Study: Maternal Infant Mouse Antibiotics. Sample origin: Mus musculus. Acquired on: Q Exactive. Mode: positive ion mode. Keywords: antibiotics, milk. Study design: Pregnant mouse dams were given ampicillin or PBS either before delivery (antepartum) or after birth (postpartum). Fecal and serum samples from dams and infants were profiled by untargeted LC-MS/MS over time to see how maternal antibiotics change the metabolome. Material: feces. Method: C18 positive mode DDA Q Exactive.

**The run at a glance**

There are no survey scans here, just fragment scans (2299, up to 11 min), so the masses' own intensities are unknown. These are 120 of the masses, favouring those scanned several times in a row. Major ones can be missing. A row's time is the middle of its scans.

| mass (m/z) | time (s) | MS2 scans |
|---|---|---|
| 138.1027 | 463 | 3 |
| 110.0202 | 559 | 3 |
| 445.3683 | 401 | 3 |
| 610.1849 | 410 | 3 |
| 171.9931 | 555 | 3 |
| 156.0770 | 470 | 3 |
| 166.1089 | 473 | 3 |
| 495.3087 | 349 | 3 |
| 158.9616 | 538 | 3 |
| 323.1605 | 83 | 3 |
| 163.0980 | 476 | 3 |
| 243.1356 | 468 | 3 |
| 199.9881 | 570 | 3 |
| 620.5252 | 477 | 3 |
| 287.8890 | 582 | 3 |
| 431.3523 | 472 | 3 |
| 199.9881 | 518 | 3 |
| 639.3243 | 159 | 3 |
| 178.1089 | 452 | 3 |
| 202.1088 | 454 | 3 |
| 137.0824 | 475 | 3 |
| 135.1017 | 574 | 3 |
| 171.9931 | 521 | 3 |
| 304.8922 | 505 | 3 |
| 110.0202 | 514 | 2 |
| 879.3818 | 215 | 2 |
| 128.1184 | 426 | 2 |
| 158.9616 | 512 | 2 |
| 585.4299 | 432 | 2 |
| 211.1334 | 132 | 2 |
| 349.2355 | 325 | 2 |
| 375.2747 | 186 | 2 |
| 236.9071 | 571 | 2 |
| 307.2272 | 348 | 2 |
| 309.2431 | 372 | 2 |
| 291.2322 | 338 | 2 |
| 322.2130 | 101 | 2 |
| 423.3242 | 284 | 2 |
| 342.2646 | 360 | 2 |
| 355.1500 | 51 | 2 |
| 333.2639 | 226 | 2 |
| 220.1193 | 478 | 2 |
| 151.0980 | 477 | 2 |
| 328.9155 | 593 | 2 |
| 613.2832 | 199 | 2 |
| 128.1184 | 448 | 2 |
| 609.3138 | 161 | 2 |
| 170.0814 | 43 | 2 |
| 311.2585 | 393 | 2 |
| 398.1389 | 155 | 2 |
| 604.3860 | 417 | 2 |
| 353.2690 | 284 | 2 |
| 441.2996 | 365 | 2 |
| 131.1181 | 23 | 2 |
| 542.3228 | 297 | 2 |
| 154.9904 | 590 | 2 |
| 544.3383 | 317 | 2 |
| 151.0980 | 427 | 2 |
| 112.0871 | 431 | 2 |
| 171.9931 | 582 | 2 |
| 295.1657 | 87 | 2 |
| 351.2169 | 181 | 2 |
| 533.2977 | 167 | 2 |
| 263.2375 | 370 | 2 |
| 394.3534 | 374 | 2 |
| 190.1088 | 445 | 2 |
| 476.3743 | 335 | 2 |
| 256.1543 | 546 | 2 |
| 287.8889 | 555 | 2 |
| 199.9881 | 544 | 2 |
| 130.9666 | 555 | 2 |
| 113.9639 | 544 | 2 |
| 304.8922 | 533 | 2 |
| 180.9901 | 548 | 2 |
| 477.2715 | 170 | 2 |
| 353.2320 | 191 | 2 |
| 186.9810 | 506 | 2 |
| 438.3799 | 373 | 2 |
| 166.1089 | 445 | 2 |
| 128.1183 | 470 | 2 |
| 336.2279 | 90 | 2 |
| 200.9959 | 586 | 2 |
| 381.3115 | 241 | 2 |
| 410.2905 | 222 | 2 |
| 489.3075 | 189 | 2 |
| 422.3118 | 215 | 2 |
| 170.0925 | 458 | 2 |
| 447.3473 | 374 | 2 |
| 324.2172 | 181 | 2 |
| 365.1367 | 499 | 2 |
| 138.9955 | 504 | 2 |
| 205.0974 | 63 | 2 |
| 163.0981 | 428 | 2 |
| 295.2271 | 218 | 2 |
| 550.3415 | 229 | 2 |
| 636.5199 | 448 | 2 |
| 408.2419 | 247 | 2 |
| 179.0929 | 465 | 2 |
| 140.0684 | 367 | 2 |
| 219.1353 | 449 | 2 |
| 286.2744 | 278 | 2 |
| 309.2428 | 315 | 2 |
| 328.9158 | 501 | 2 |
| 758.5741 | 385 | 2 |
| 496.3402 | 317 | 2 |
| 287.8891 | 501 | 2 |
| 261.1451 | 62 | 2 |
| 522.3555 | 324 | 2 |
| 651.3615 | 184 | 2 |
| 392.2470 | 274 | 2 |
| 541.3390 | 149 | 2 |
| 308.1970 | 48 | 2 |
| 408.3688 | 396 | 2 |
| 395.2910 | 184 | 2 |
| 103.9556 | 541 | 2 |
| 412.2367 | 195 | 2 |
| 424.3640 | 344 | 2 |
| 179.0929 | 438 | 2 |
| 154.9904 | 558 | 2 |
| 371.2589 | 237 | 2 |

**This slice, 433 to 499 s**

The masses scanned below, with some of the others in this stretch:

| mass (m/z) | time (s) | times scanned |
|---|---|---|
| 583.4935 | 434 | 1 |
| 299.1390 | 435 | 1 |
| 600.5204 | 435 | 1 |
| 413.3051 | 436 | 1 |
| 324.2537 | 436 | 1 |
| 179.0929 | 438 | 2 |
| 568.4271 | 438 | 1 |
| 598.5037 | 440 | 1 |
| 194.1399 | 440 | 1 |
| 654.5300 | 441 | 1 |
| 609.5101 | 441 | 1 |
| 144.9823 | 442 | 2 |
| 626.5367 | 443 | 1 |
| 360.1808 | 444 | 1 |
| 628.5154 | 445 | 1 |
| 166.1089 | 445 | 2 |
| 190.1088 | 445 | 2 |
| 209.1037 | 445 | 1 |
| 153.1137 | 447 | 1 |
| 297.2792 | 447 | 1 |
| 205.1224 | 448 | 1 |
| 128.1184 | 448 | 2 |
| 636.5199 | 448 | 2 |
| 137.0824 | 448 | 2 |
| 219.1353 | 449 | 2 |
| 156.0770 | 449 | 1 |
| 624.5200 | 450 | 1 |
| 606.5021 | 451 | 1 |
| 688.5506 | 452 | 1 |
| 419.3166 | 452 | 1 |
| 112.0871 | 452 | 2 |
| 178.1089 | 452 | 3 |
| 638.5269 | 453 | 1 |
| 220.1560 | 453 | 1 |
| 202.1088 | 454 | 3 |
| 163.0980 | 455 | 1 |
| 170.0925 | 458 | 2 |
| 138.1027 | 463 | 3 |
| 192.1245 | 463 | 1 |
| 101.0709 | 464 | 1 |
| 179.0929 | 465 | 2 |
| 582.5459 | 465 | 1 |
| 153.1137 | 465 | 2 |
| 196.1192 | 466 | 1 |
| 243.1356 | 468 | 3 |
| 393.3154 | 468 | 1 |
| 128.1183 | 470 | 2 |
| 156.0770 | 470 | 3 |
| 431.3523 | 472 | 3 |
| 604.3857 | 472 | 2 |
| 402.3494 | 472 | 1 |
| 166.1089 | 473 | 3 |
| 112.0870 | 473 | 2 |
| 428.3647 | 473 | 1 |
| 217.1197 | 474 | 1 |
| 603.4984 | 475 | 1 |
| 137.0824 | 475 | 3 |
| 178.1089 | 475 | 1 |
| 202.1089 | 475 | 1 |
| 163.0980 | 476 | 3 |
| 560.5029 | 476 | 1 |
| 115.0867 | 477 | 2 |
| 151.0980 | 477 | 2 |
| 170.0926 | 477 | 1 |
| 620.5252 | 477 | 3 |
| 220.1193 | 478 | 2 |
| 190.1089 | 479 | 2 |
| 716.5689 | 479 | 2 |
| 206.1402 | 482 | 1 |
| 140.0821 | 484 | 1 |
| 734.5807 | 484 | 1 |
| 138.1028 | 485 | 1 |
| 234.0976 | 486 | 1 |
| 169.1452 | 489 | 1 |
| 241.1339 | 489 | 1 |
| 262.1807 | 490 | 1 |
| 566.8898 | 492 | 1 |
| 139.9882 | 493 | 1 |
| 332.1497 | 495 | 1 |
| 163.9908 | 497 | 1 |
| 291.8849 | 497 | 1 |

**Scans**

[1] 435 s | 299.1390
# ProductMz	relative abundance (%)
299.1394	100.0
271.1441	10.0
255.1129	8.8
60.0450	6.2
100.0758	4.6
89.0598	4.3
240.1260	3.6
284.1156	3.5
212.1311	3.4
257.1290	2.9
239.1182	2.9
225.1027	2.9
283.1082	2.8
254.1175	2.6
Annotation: Ion formula probably C17H19N2O3+. Estimated probability 0.62.
Fragment ions: m/z 299.1394 C17H19N2O3+ (precursor); m/z 284.1156 C16H16N2O3+•; m/z 283.1082 C16H15N2O3+ (loss of CH4); m/z 271.1441 C16H19N2O2+ (loss of CO); m/z 257.1290 C15H17N2O2+ (loss of C2H2O); m/z 255.1129 C15H15N2O2+ (loss of C2H4O); m/z 254.1175 C16H16NO2+ (loss of CH3NO); m/z 240.1260 C15H16N2O+•; m/z 239.1182 C15H15N2O+ (loss of C2H4O2); m/z 225.1027 C14H13N2O+ (loss of C3H6O2); m/z 212.1311 C14H16N2+•; m/z 100.0758 C5H10NO+ (loss of C12H9NO2); m/z 60.0450 C2H6NO+

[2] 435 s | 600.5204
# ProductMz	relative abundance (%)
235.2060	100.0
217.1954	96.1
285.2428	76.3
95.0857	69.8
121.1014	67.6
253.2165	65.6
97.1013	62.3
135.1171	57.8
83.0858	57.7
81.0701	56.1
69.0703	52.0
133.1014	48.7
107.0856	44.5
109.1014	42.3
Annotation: C35H70NO6+; most likely C35H66O6 as [M+NH4]+. No structure assigned. Estimated probability 0.84.
Fragment ions: m/z 285.2428 C17H33O3+; m/z 253.2165 C16H29O2+; m/z 235.2060 C16H27O+; m/z 217.1954 C16H25+; m/z 135.1171 C10H15+; m/z 133.1014 C10H13+; m/z 109.1014 C8H13+; m/z 107.0856 C8H11+; m/z 97.1013 C7H13+; m/z 95.0857 C7H11+; m/z 83.0858 C6H11+; m/z 81.0701 C6H9+; m/z 69.0703 C5H9+

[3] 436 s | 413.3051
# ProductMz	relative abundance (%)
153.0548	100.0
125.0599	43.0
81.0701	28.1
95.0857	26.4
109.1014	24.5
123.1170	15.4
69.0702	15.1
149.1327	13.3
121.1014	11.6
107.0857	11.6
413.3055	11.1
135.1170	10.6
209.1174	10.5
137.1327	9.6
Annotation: C27H41O3+; most likely C27H40O3 as [M+H]+. No structure assigned. Estimated probability 0.72. Likely class: Prenol lipids.
Fragment ions: m/z 413.3055 C27H41O3+ (precursor); m/z 209.1174 C12H17O3+; m/z 153.0548 C8H9O3+; m/z 149.1327 C11H17+; m/z 137.1327 C10H17+; m/z 135.1170 C10H15+; m/z 125.0599 C7H9O2+; m/z 123.1170 C9H15+; m/z 109.1014 C8H13+; m/z 107.0857 C8H11+; m/z 95.0857 C7H11+; m/z 81.0701 C6H9+; m/z 69.0702 C5H9+

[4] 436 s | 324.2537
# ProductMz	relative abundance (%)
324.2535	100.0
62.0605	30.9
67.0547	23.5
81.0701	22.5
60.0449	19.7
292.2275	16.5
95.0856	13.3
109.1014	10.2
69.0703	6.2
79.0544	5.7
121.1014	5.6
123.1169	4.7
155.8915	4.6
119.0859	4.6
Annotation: The ion is C19H34NO3+. Estimated probability 0.99.
Fragment ions: m/z 324.2535 C19H34NO3+ (precursor); m/z 292.2275 C18H30NO2+ (loss of CH4O); m/z 123.1169 C9H15+; m/z 119.0859 C9H11+; m/z 109.1014 C8H13+; m/z 95.0856 C7H11+; m/z 81.0701 C6H9+; m/z 79.0544 C6H7+; m/z 69.0703 C5H9+; m/z 67.0547 C5H7+; m/z 62.0605 C2H8NO+; m/z 60.0449 C2H6NO+

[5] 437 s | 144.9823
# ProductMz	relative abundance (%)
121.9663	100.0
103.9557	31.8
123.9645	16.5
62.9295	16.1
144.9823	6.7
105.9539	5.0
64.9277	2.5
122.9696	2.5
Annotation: Likely inorganic or metal-containing ion. Estimated probability 0.80.

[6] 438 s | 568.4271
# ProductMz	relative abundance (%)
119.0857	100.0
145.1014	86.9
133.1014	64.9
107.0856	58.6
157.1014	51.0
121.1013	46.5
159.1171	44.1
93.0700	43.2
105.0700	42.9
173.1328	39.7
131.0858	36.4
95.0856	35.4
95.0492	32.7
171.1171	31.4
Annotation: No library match. Ranked ion formulas (unconfirmed): C38H54N3O+, score 0.41. Low-mass fragments fit 173.1328 C13H17+, 171.1171 C13H15+, 159.1171 C12H15+, 157.1014 C12H13+, 145.1014 C11H13+, 133.1014 C10H13+, 131.0858 C10H11+, 119.0857 C9H11+, 107.0856 C8H11+, 105.0700 C8H9+, 95.0856 C7H11+, 95.0492 C6H7O+, 93.0700 C7H9+.

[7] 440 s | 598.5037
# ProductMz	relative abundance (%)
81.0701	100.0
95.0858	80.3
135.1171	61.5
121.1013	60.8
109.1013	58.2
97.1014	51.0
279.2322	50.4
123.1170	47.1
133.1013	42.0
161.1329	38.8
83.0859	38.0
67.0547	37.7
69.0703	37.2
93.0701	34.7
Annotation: C35H68NO6+; most likely C35H64O6 as [M+NH4]+. No structure assigned. Estimated probability 0.89.
Fragment ions: m/z 279.2322 C18H31O2+; m/z 161.1329 C12H17+; m/z 135.1171 C10H15+; m/z 133.1013 C10H13+; m/z 123.1170 C9H15+; m/z 109.1013 C8H13+; m/z 97.1014 C7H13+; m/z 95.0858 C7H11+; m/z 93.0701 C7H9+; m/z 83.0859 C6H11+; m/z 81.0701 C6H9+; m/z 69.0703 C5H9+; m/z 67.0547 C5H7+

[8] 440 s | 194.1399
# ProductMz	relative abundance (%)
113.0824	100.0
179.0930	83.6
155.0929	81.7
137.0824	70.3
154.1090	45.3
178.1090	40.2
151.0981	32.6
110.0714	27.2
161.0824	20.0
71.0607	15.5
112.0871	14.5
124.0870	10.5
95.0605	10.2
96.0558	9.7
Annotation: Ion formula probably C9H16N5+. This ion alone may not settle the call. Estimated probability 0.83.
Fragment ions: m/z 178.1090 C8H12N5+ (loss of CH4); m/z 154.1090 C6H12N5+ (loss of C3H4); m/z 151.0981 C7H11N4+ (loss of C2H5N); m/z 137.0824 C6H9N4+ (loss of C3H7N); m/z 124.0870 C6H10N3+ (loss of C3H6N2); m/z 113.0824 C4H9N4+ (loss of C5H7N); m/z 112.0871 C5H10N3+ (loss of C4H6N2); m/z 110.0714 C5H8N3+ (loss of C4H8N2); m/z 96.0558 C4H6N3+ (loss of C5H10N2); m/z 95.0605 C5H7N2+ (loss of C4H9N3); m/z 71.0607 C3H7N2+ (loss of C6H9N3)

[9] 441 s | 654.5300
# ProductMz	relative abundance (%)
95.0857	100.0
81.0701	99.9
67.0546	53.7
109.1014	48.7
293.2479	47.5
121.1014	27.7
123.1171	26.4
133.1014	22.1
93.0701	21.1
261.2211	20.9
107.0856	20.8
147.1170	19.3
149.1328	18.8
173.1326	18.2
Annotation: C38H72NO7+; most likely C38H68O7 as [M+NH4]+. No structure assigned. Estimated probability 0.76.
Fragment ions: m/z 293.2479 C19H33O2+; m/z 261.2211 C18H29O+; m/z 173.1326 C13H17+; m/z 149.1328 C11H17+; m/z 147.1170 C11H15+; m/z 133.1014 C10H13+; m/z 123.1171 C9H15+; m/z 109.1014 C8H13+; m/z 107.0856 C8H11+; m/z 95.0857 C7H11+; m/z 93.0701 C7H9+; m/z 81.0701 C6H9+; m/z 67.0546 C5H7+

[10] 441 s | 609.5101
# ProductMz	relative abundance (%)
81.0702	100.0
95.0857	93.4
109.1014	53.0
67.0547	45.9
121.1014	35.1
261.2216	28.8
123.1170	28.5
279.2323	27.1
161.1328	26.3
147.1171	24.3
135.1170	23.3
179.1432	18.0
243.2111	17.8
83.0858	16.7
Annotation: Ion formula probably C37H69O6+. Estimated probability 0.74.
Fragment ions: m/z 279.2323 C18H31O2+; m/z 261.2216 C18H29O+; m/z 243.2111 C18H27+; m/z 179.1432 C12H19O+; m/z 161.1328 C12H17+; m/z 147.1171 C11H15+; m/z 135.1170 C10H15+; m/z 123.1170 C9H15+; m/z 109.1014 C8H13+; m/z 95.0857 C7H11+; m/z 83.0858 C6H11+; m/z 81.0702 C6H9+; m/z 67.0547 C5H7+

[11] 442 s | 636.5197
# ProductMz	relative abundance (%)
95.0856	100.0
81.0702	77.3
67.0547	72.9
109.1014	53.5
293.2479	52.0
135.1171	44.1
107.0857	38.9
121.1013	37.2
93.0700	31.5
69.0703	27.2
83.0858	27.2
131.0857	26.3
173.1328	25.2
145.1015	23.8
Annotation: C38H70NO6+; most likely C38H66O6 as [M+NH4]+. No structure assigned. A better scan would help confirm this. Estimated probability 0.79.
Fragment ions: m/z 293.2479 C19H33O2+; m/z 173.1328 C13H17+; m/z 145.1015 C11H13+; m/z 135.1171 C10H15+; m/z 131.0857 C10H11+; m/z 109.1014 C8H13+; m/z 107.0857 C8H11+; m/z 95.0856 C7H11+; m/z 93.0700 C7H9+; m/z 83.0858 C6H11+; m/z 81.0702 C6H9+; m/z 69.0703 C5H9+; m/z 67.0547 C5H7+

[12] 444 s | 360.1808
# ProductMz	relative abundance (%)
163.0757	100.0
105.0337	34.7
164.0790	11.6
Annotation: [M+NH4]+ of C20H22O5; best candidate, uncertain: Di(propylene glycol) dibenzoate, CC(COCC(C)OC(=O)c1ccccc1)OC(=O)c1ccccc1. Estimated probability 0.63. Likely class: Benzene and substituted derivatives.
Ranked candidates for C20H22O5 [M+NH4]+: Di(propylene glycol) dibenzoate, CC(COCC(C)OC(=O)c1ccccc1)OC(=O)c1ccccc1, p=0.63; 2-(2-benzoyloxypropoxy)propyl benzoate, CC(COC(=O)c1ccccc1)OCC(C)OC(=O)c1ccccc1, p=0.14; 2-(1-benzoyloxypropan-2-yloxy)propyl benzoate, CC(COC(=O)c1ccccc1)OC(C)COC(=O)c1ccccc1, p=0.06; 3-(3-benzoyloxypropoxy)propyl benzoate, O=C(OCCCOCCCOC(=O)c1ccccc1)c1ccccc1, p=0.04; none of these, p=0.13
Fragment ions: m/z 163.0757 C10H11O2+ (loss of C10H15NO3); m/z 105.0337 C7H5O+

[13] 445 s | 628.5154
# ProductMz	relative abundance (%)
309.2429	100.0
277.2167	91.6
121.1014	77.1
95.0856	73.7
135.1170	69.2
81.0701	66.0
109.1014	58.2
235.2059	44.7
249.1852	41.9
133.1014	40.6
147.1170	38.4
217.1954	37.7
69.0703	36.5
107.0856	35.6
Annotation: Ion formula probably C36H70NO7+. This ion alone may not settle the call. Estimated probability 0.55.
Fragment ions: m/z 309.2429 C19H33O3+; m/z 277.2167 C18H29O2+; m/z 249.1852 C16H25O2+; m/z 235.2059 C16H27O+; m/z 217.1954 C16H25+; m/z 147.1170 C11H15+; m/z 135.1170 C10H15+; m/z 133.1014 C10H13+; m/z 109.1014 C8H13+; m/z 107.0856 C8H11+; m/z 95.0856 C7H11+; m/z 81.0701 C6H9+; m/z 69.0703 C5H9+

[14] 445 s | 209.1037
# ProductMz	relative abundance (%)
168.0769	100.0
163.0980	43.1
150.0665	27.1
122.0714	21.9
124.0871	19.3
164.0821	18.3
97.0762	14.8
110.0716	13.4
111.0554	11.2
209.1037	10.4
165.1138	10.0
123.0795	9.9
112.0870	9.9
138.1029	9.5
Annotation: Ion formula probably C9H13N4O2+. Estimated probability 0.88.
Fragment ions: m/z 209.1037 C9H13N4O2+ (precursor); m/z 168.0769 C7H10N3O2+ (loss of C2H3N); m/z 165.1138 C8H13N4+ (loss of CO2); m/z 164.0821 C8H10N3O+ (loss of CH3NO); m/z 163.0980 C8H11N4+ (loss of CH2O2); m/z 150.0665 C7H8N3O+ (loss of C2H5NO); m/z 138.1029 C7H12N3+ (loss of C2HNO2); m/z 124.0871 C6H10N3+ (loss of C3H3NO2); m/z 122.0714 C6H8N3+ (loss of C3H5NO2); m/z 112.0870 C5H10N3+ (loss of C4H3NO2); m/z 111.0554 C5H7N2O+ (loss of C4H6N2O); m/z 110.0716 C5H8N3+ (loss of C4H5NO2); m/z 97.0762 C5H9N2+ (loss of C4H4N2O2)

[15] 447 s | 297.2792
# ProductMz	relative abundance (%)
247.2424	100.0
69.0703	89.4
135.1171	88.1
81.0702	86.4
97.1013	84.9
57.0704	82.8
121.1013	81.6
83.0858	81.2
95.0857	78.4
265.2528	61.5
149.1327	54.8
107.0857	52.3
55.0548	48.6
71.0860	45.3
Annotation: Tentatively the lipid FA 18:1 methyl ester (C19H36O2, [M+H]+). Estimated probability 0.65.
Fragment ions: m/z 265.2528 C18H33O+ (loss of CH4O); m/z 247.2424 C18H31+; m/z 149.1327 C11H17+; m/z 135.1171 C10H15+; m/z 107.0857 C8H11+; m/z 97.1013 C7H13+; m/z 95.0857 C7H11+; m/z 83.0858 C6H11+; m/z 81.0702 C6H9+; m/z 71.0860 C5H11+; m/z 69.0703 C5H9+; m/z 57.0704 C4H9+; m/z 55.0548 C4H7+

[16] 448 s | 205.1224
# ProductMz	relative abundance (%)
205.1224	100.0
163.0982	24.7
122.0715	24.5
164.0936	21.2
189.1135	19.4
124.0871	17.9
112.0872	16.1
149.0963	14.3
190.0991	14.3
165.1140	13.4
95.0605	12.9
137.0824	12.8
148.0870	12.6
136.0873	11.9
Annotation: Ion formula probably C13H17O2+. This spectrum alone may not be enough to confirm it.

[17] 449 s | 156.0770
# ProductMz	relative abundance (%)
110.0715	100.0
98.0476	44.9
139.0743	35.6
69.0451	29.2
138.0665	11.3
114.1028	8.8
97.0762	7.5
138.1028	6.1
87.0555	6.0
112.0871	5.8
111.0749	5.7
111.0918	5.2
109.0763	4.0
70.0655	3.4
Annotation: [M+H]+ of C6H9N3O2, probably histidine, NC(Cc1c[nH]cn1)C(=O)O. Estimated probability 0.77.
Ranked candidates for C6H9N3O2 [M+H]+: histidine, NC(Cc1c[nH]cn1)C(=O)O, p=0.77; none of these, p=0.23
Fragment ions: m/z 139.0743 C6H9N3O+•; m/z 138.0665 C6H8N3O+ (loss of H2O); m/z 112.0871 C5H10N3+ (loss of CO2); m/z 110.0715 C5H8N3+ histidine immonium; m/z 97.0762 C5H9N2+ (loss of CHNO2); m/z 87.0555 C3H7N2O+ (loss of C3H3NO); m/z 69.0451 C3H5N2+ (loss of C3H5NO2)

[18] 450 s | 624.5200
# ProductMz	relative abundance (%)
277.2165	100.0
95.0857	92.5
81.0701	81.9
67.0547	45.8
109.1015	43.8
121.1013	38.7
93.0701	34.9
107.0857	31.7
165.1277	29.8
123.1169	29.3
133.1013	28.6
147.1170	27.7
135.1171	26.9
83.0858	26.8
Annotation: C37H70NO6+; most likely C37H66O6 as [M+NH4]+. No structure assigned. Estimated probability 0.77.
Fragment ions: m/z 277.2165 C18H29O2+; m/z 165.1277 C11H17O+; m/z 147.1170 C11H15+; m/z 135.1171 C10H15+; m/z 133.1013 C10H13+; m/z 123.1169 C9H15+; m/z 109.1015 C8H13+; m/z 107.0857 C8H11+; m/z 95.0857 C7H11+; m/z 93.0701 C7H9+; m/z 83.0858 C6H11+; m/z 81.0701 C6H9+; m/z 67.0547 C5H7+

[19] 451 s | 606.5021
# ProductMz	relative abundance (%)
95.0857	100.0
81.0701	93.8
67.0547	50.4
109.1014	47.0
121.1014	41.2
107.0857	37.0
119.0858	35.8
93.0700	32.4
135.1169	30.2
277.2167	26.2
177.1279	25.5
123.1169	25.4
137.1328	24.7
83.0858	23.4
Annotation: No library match. Ranked ion formulas (unconfirmed): C37H69NO3P+, score 0.08. Low-mass fragments fit 137.1328 C10H17+, 135.1169 C10H15+, 123.1169 C9H15+, 119.0858 C9H11+, 109.1014 C8H13+, 107.0857 C8H11+, 95.0857 C7H11+, 93.0700 C7H9+, 83.0858 C6H11+, 81.0701 C6H9+, 67.0547 C5H7+.

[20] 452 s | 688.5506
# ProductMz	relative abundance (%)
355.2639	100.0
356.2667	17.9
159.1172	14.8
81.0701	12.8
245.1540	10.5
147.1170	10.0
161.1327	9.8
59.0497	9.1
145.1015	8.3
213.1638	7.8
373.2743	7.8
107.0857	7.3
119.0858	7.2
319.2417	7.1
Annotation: Tentatively cholic acid-C18:2, CCCCCC=CCC=CCCCCCCCC(=O)OC1CCC2(C)C(C1)CC(O)C1C2CC(O)C2(C)C(C(C)CCC(=O)O)CCC12 or a related isomer (C42H70O6, [M+NH4]+). Estimated probability 0.68.
Fragment ions: m/z 373.2743 C24H37O3+; m/z 355.2639 C24H35O2+; m/z 319.2417 C24H31+; m/z 245.1540 C16H21O2+; m/z 213.1638 C16H21+; m/z 161.1327 C12H17+; m/z 159.1172 C12H15+; m/z 147.1170 C11H15+; m/z 145.1015 C11H13+; m/z 119.0858 C9H11+; m/z 107.0857 C8H11+; m/z 81.0701 C6H9+; m/z 59.0497 C3H7O+

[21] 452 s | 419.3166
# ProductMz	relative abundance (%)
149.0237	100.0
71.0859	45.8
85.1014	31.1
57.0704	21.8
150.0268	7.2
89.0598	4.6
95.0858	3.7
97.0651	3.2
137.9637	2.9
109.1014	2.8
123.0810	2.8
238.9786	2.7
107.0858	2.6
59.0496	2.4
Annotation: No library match. Ranked ion formulas (unconfirmed): C26H43O4+, score 0.90. Assuming C26H43O4+: assigned ions: 149.0237 C8H5O3+, 85.1014 C6H13+, 71.0859 C5H11+, 57.0704 C4H9+.

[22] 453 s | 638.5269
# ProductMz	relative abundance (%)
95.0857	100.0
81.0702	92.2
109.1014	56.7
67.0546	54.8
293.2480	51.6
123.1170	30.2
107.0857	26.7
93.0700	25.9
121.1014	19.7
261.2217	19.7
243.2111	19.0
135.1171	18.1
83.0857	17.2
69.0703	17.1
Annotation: C38H70NO6+; most likely C38H66O6 as [M+NH4]+. No structure assigned. The selected precursor is its M+2 isotope peak. Estimated probability 0.71.

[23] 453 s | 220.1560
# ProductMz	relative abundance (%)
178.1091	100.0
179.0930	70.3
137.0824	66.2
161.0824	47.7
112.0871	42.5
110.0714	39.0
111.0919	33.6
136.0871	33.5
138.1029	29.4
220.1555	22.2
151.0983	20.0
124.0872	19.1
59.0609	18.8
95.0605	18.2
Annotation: Ion formula probably C11H18N5+. Estimated probability 0.52.
Fragment ions: m/z 220.1555 C11H18N5+ (precursor); m/z 178.1091 C8H12N5+ (loss of C3H6); m/z 161.0824 C8H9N4+ (loss of C3H9N); m/z 151.0983 C7H11N4+ (loss of C4H7N); m/z 138.1029 C7H12N3+ (loss of C4H6N2); m/z 137.0824 C6H9N4+ (loss of C5H9N); m/z 136.0871 C7H10N3+ (loss of C4H8N2); m/z 124.0872 C6H10N3+ (loss of C5H8N2); m/z 112.0871 C5H10N3+ (loss of C6H8N2); m/z 111.0919 C6H11N2+ (loss of C5H7N3); m/z 110.0714 C5H8N3+ (loss of C6H10N2); m/z 95.0605 C5H7N2+ (loss of C6H11N3); m/z 59.0609 C2H7N2+ (loss of C9H11N3)

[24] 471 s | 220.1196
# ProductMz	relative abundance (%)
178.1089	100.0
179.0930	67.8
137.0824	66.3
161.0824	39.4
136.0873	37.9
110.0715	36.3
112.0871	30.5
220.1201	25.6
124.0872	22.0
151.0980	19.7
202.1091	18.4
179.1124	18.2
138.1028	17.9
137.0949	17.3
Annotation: Ion formula probably C10H14N5O+. Estimated probability 0.88.
Fragment ions: m/z 220.1201 C10H14N5O+ (precursor); m/z 202.1091 C10H12N5+ (loss of H2O); m/z 179.0930 C8H11N4O+ (loss of C2H3N); m/z 178.1089 C8H12N5+ (loss of C2H2O); m/z 161.0824 C8H9N4+ (loss of C2H5NO); m/z 151.0980 C7H11N4+ (loss of C3H3NO); m/z 138.1028 C7H12N3+ (loss of C3H2N2O); m/z 137.0949 C7H11N3+•; m/z 137.0824 C6H9N4+ (loss of C4H5NO); m/z 136.0873 C7H10N3+ (loss of C3H4N2O); m/z 124.0872 C6H10N3+ (loss of C4H4N2O); m/z 112.0871 C5H10N3+ (loss of C5H4N2O); m/z 110.0715 C5H8N3+ (loss of C5H6N2O)

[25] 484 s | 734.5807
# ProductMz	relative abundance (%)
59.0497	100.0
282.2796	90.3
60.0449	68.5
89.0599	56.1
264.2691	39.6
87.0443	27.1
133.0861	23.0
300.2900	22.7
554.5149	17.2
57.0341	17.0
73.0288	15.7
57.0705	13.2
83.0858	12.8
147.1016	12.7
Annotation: Probably HexCer 34:0;O4, C40H79NO10, as [M+H]+. Estimated probability 0.88.
Fragment ions: m/z 554.5149 C34H68NO4+ (loss of C6H12O6); m/z 300.2900 C18H38NO2+; m/z 282.2796 C18H36NO+; m/z 264.2691 C18H34N+; m/z 147.1016 C7H15O3+; m/z 87.0443 C4H7O2+; m/z 83.0858 C6H11+; m/z 73.0288 C3H5O2+; m/z 60.0449 C2H6NO+; m/z 59.0497 C3H7O+; m/z 57.0705 C4H9+; m/z 57.0341 C3H5O+

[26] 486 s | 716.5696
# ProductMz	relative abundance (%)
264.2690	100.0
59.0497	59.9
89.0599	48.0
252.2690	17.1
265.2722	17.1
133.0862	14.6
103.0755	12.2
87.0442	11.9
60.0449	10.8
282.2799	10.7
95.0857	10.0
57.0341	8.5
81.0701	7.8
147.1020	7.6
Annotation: Appears at about the same time as scan 25, and together they fit one molecule, C40H79NO10, as [M+H]+ there and [M+H-H2O]+ here. So this ion is probably C40H78NO9+.
Fragment ions: m/z 282.2799 C18H36NO+; m/z 264.2690 C18H34N+; m/z 252.2690 C17H34N+; m/z 147.1020 C7H15O3+; m/z 103.0755 C5H11O2+; m/z 95.0857 C7H11+; m/z 87.0442 C4H7O2+; m/z 81.0701 C6H9+; m/z 60.0449 C2H6NO+; m/z 59.0497 C3H7O+; m/z 57.0341 C3H5O+

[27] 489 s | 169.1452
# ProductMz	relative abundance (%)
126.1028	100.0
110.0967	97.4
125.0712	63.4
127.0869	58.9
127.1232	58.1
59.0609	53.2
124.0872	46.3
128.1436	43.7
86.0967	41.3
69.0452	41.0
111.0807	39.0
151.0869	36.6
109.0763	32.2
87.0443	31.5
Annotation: The ion is C8H17N4+. Estimated probability 0.99.
Fragment ions: m/z 127.1232 C7H15N2+ (loss of CH2N2); m/z 126.1028 C6H12N3+ (loss of C2H5N); m/z 124.0872 C6H10N3+ (loss of C2H7N); m/z 110.0967 C7H12N+ (loss of CH5N3); m/z 109.0763 C6H9N2+ (loss of C2H8N2); m/z 86.0967 C5H12N+ (loss of C3H5N3); m/z 69.0452 C3H5N2+ (loss of C5H12N2); m/z 59.0609 C2H7N2+ (loss of C6H10N2)

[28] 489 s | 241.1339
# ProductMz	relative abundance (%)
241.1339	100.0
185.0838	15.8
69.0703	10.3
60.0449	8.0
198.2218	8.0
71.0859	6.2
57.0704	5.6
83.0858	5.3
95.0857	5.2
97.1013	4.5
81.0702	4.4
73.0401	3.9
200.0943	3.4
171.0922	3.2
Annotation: Ion formula probably C15H17N2O+. A better scan would help confirm this. Estimated probability 0.70.
Fragment ions: m/z 241.1339 C15H17N2O+ (precursor); m/z 200.0943 C12H12N2O+•; m/z 185.0838 C12H11NO+•; m/z 171.0922 C11H11N2+ (loss of C4H6O); m/z 97.1013 C7H13+ (loss of C8H4N2O); m/z 95.0857 C7H11+ (loss of C8H6N2O); m/z 83.0858 C6H11+ (loss of C9H6N2O); m/z 81.0702 C6H9+ (loss of C9H8N2O); m/z 73.0401 C2H5N2O+ (loss of C13H12); m/z 71.0859 C5H11+ (loss of C10H6N2O); m/z 69.0703 C5H9+ (loss of C10H8N2O); m/z 60.0449 C2H6NO+ (loss of C13H11N); m/z 57.0704 C4H9+ (loss of C11H8N2O)

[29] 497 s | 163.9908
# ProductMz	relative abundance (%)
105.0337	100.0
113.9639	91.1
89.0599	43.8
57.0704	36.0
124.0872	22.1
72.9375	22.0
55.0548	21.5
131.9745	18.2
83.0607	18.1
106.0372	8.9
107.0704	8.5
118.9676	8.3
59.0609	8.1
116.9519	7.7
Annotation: Likely inorganic or metal-containing ion. A better scan would help confirm this. Estimated probability 0.78.

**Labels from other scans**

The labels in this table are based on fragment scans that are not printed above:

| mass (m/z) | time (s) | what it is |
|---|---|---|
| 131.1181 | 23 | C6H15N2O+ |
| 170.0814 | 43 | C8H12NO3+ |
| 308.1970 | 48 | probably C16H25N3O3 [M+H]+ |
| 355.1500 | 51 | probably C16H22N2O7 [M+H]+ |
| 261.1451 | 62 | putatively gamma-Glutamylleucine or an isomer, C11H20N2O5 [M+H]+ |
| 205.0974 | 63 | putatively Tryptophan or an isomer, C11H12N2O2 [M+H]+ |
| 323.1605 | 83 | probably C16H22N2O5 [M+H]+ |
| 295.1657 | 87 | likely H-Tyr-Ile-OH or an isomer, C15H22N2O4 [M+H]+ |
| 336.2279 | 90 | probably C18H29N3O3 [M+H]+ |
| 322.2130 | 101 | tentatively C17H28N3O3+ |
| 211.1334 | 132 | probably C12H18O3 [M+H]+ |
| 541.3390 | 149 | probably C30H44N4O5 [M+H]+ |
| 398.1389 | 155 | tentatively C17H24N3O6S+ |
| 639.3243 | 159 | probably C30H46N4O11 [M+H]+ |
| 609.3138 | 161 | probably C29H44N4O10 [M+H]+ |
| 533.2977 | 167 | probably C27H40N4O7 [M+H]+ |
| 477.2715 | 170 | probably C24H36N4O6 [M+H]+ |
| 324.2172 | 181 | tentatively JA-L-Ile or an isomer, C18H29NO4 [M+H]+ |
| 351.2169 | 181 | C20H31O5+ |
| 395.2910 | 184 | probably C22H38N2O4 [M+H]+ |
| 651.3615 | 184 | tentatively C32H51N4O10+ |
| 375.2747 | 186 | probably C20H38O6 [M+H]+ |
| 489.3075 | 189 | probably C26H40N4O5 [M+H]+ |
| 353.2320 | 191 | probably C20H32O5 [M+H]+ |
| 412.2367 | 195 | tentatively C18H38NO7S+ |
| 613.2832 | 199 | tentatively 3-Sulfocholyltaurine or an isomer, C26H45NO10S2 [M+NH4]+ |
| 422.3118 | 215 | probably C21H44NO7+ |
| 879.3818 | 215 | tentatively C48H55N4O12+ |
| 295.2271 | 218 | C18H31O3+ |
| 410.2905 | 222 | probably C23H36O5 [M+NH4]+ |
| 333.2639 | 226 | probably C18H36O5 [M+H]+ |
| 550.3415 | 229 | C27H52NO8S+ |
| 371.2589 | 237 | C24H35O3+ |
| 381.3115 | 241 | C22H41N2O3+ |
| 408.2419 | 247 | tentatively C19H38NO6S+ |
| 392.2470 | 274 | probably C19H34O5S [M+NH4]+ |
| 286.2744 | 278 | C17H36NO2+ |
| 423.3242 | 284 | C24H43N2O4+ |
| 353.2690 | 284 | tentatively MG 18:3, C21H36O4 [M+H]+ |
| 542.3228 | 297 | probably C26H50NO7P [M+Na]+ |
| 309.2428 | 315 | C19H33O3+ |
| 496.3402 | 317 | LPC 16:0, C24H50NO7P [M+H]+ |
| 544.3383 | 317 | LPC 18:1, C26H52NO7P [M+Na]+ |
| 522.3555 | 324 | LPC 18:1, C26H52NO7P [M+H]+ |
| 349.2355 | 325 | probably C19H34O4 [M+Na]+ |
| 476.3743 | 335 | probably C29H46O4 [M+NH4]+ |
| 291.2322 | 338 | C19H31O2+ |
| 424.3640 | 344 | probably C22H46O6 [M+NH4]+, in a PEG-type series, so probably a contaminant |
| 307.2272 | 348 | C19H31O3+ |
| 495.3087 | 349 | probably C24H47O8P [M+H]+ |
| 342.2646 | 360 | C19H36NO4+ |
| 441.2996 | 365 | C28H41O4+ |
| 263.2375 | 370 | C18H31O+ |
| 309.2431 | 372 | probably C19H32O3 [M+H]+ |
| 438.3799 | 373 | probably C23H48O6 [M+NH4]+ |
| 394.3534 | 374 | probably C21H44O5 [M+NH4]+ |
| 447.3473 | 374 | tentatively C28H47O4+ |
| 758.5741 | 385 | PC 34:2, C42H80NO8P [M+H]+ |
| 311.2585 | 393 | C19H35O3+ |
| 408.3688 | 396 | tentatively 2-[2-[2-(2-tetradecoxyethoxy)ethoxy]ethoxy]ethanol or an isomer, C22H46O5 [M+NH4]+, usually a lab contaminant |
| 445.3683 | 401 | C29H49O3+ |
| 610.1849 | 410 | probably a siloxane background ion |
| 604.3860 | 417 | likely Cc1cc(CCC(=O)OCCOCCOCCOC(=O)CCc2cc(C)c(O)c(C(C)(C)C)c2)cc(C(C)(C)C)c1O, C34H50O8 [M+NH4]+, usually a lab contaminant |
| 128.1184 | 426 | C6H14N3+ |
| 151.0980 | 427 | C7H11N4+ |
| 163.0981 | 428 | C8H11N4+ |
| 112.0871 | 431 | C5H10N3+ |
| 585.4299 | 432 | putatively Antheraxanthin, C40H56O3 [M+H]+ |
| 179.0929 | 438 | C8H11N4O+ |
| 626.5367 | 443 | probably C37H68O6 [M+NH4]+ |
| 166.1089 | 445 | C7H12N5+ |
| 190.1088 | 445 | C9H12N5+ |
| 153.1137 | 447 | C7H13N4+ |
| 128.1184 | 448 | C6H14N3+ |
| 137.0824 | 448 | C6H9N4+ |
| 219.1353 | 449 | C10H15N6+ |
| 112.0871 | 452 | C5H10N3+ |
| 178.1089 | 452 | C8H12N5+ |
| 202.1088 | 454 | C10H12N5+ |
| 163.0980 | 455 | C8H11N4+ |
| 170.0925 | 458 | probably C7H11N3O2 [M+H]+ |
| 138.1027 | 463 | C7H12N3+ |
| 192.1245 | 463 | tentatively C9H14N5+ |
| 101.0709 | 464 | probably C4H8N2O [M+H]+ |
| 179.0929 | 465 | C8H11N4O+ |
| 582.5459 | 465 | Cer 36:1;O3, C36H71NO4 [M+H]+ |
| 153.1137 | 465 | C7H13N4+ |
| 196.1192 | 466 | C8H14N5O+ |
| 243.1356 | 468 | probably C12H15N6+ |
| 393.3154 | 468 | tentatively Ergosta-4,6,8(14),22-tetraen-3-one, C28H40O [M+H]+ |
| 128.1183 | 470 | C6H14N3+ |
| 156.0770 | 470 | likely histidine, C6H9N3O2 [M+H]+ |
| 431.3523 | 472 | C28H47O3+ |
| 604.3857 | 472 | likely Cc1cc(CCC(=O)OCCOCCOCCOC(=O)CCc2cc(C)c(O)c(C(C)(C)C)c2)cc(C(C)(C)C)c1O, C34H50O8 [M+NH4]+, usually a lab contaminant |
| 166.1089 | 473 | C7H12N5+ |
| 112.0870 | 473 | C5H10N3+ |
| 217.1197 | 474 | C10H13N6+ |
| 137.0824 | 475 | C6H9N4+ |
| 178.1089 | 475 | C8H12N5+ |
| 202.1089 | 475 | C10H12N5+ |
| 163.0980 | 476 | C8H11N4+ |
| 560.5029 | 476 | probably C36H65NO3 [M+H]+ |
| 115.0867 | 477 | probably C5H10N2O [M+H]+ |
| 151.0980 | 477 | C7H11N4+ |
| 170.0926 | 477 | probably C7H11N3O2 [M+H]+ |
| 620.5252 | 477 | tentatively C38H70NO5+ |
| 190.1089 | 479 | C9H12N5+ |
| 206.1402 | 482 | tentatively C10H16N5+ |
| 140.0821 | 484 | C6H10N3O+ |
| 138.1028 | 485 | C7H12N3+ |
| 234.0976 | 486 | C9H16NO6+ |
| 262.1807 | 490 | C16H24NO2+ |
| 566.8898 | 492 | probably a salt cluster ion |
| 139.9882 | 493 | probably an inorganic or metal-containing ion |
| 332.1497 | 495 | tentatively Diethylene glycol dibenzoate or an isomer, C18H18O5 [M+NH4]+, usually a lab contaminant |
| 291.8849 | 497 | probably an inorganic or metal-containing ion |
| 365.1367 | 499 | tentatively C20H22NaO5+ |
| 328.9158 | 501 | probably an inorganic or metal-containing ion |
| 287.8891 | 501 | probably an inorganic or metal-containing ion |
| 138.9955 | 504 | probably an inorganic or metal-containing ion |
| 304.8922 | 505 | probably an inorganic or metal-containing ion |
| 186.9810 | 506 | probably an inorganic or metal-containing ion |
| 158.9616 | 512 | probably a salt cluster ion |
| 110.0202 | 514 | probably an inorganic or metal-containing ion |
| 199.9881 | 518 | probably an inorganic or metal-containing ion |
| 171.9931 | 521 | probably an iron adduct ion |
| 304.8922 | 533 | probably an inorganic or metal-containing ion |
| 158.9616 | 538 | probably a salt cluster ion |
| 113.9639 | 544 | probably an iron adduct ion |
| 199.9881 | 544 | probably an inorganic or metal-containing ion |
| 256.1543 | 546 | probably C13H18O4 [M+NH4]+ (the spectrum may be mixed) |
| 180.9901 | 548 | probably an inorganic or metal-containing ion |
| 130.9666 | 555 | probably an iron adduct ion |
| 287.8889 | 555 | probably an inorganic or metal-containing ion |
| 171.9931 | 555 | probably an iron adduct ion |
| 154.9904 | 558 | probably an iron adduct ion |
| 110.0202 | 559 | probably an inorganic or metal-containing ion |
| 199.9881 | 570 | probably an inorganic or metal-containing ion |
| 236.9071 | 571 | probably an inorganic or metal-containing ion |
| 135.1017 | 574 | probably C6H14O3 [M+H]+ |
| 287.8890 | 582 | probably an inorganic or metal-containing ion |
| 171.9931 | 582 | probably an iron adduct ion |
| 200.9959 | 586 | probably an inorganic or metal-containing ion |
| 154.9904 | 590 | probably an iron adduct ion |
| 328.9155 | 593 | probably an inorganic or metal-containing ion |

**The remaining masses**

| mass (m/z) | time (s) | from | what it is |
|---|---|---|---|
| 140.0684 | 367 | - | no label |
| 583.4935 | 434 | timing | probably [M+H]+ of the molecule that gives 600.5204 (C35H66O6) |
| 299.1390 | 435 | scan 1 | tentatively C17H19N2O3+ |
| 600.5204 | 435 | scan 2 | probably C35H66O6 [M+NH4]+ |
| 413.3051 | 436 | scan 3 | probably C27H40O3 [M+H]+ |
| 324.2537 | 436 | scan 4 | C19H34NO3+ |
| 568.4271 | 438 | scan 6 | no label |
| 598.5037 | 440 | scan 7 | probably C35H64O6 [M+NH4]+ |
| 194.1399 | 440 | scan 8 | tentatively C9H16N5+ |
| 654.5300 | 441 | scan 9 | probably C38H68O7 [M+NH4]+ |
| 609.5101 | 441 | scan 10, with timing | probably [M+H]+ of the molecule that gives 626.5367 (C37H68O6) |
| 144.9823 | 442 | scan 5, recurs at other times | probably an inorganic or metal-containing ion (perhaps background, or a peak's tail) |
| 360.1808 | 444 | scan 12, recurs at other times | tentatively Di(propylene glycol) dibenzoate, C20H22O5 [M+NH4]+, usually a lab contaminant (perhaps background, or a peak's tail) |
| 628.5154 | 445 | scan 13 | tentatively C36H70NO7+ |
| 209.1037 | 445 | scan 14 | tentatively C9H13N4O2+ |
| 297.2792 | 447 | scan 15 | tentatively FA 18:1 methyl ester, C19H36O2 [M+H]+ |
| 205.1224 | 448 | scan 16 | tentatively C13H17O2+ |
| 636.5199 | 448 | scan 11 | probably C38H66O6 [M+NH4]+ |
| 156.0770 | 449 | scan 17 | likely histidine, C6H9N3O2 [M+H]+ |
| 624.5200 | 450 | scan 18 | probably C37H66O6 [M+NH4]+ |
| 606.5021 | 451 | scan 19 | no label |
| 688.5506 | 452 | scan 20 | tentatively cholic acid-C18:2 or an isomer, C42H70O6 [M+NH4]+ |
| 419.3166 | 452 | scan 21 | no label |
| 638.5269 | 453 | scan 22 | perhaps an isotope peak of C38H70NO6+ |
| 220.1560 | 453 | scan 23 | tentatively C11H18N5+ |
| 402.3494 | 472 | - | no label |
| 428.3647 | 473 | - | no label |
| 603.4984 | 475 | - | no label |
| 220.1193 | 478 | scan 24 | tentatively C10H14N5O+ |
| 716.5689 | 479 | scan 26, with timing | probably [M+H-H2O]+ of the molecule that gives 734.5807 (likely HexCer 34:0;O4) |
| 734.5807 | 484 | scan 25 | likely HexCer 34:0;O4, C40H79NO10 [M+H]+ |
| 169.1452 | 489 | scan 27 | C8H17N4+ |
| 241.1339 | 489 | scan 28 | tentatively C15H17N2O+ |
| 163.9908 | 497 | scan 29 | probably an inorganic or metal-containing ion |
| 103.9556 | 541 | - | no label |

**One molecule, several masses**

- At 435 s, 2 masses probably come from one molecule, C35H66O6: 600.5204 [M+NH4]+ and 583.4935 [M+H]+.
- At 443 s, 2 masses probably come from one molecule, C37H68O6: 626.5367 [M+NH4]+ and 609.5101 [M+H]+.
- At 484 s, 2 masses probably come from one molecule, likely HexCer 34:0;O4 (C40H79NO10): 734.5807 [M+H]+ and 716.5689 [M+H-H2O]+.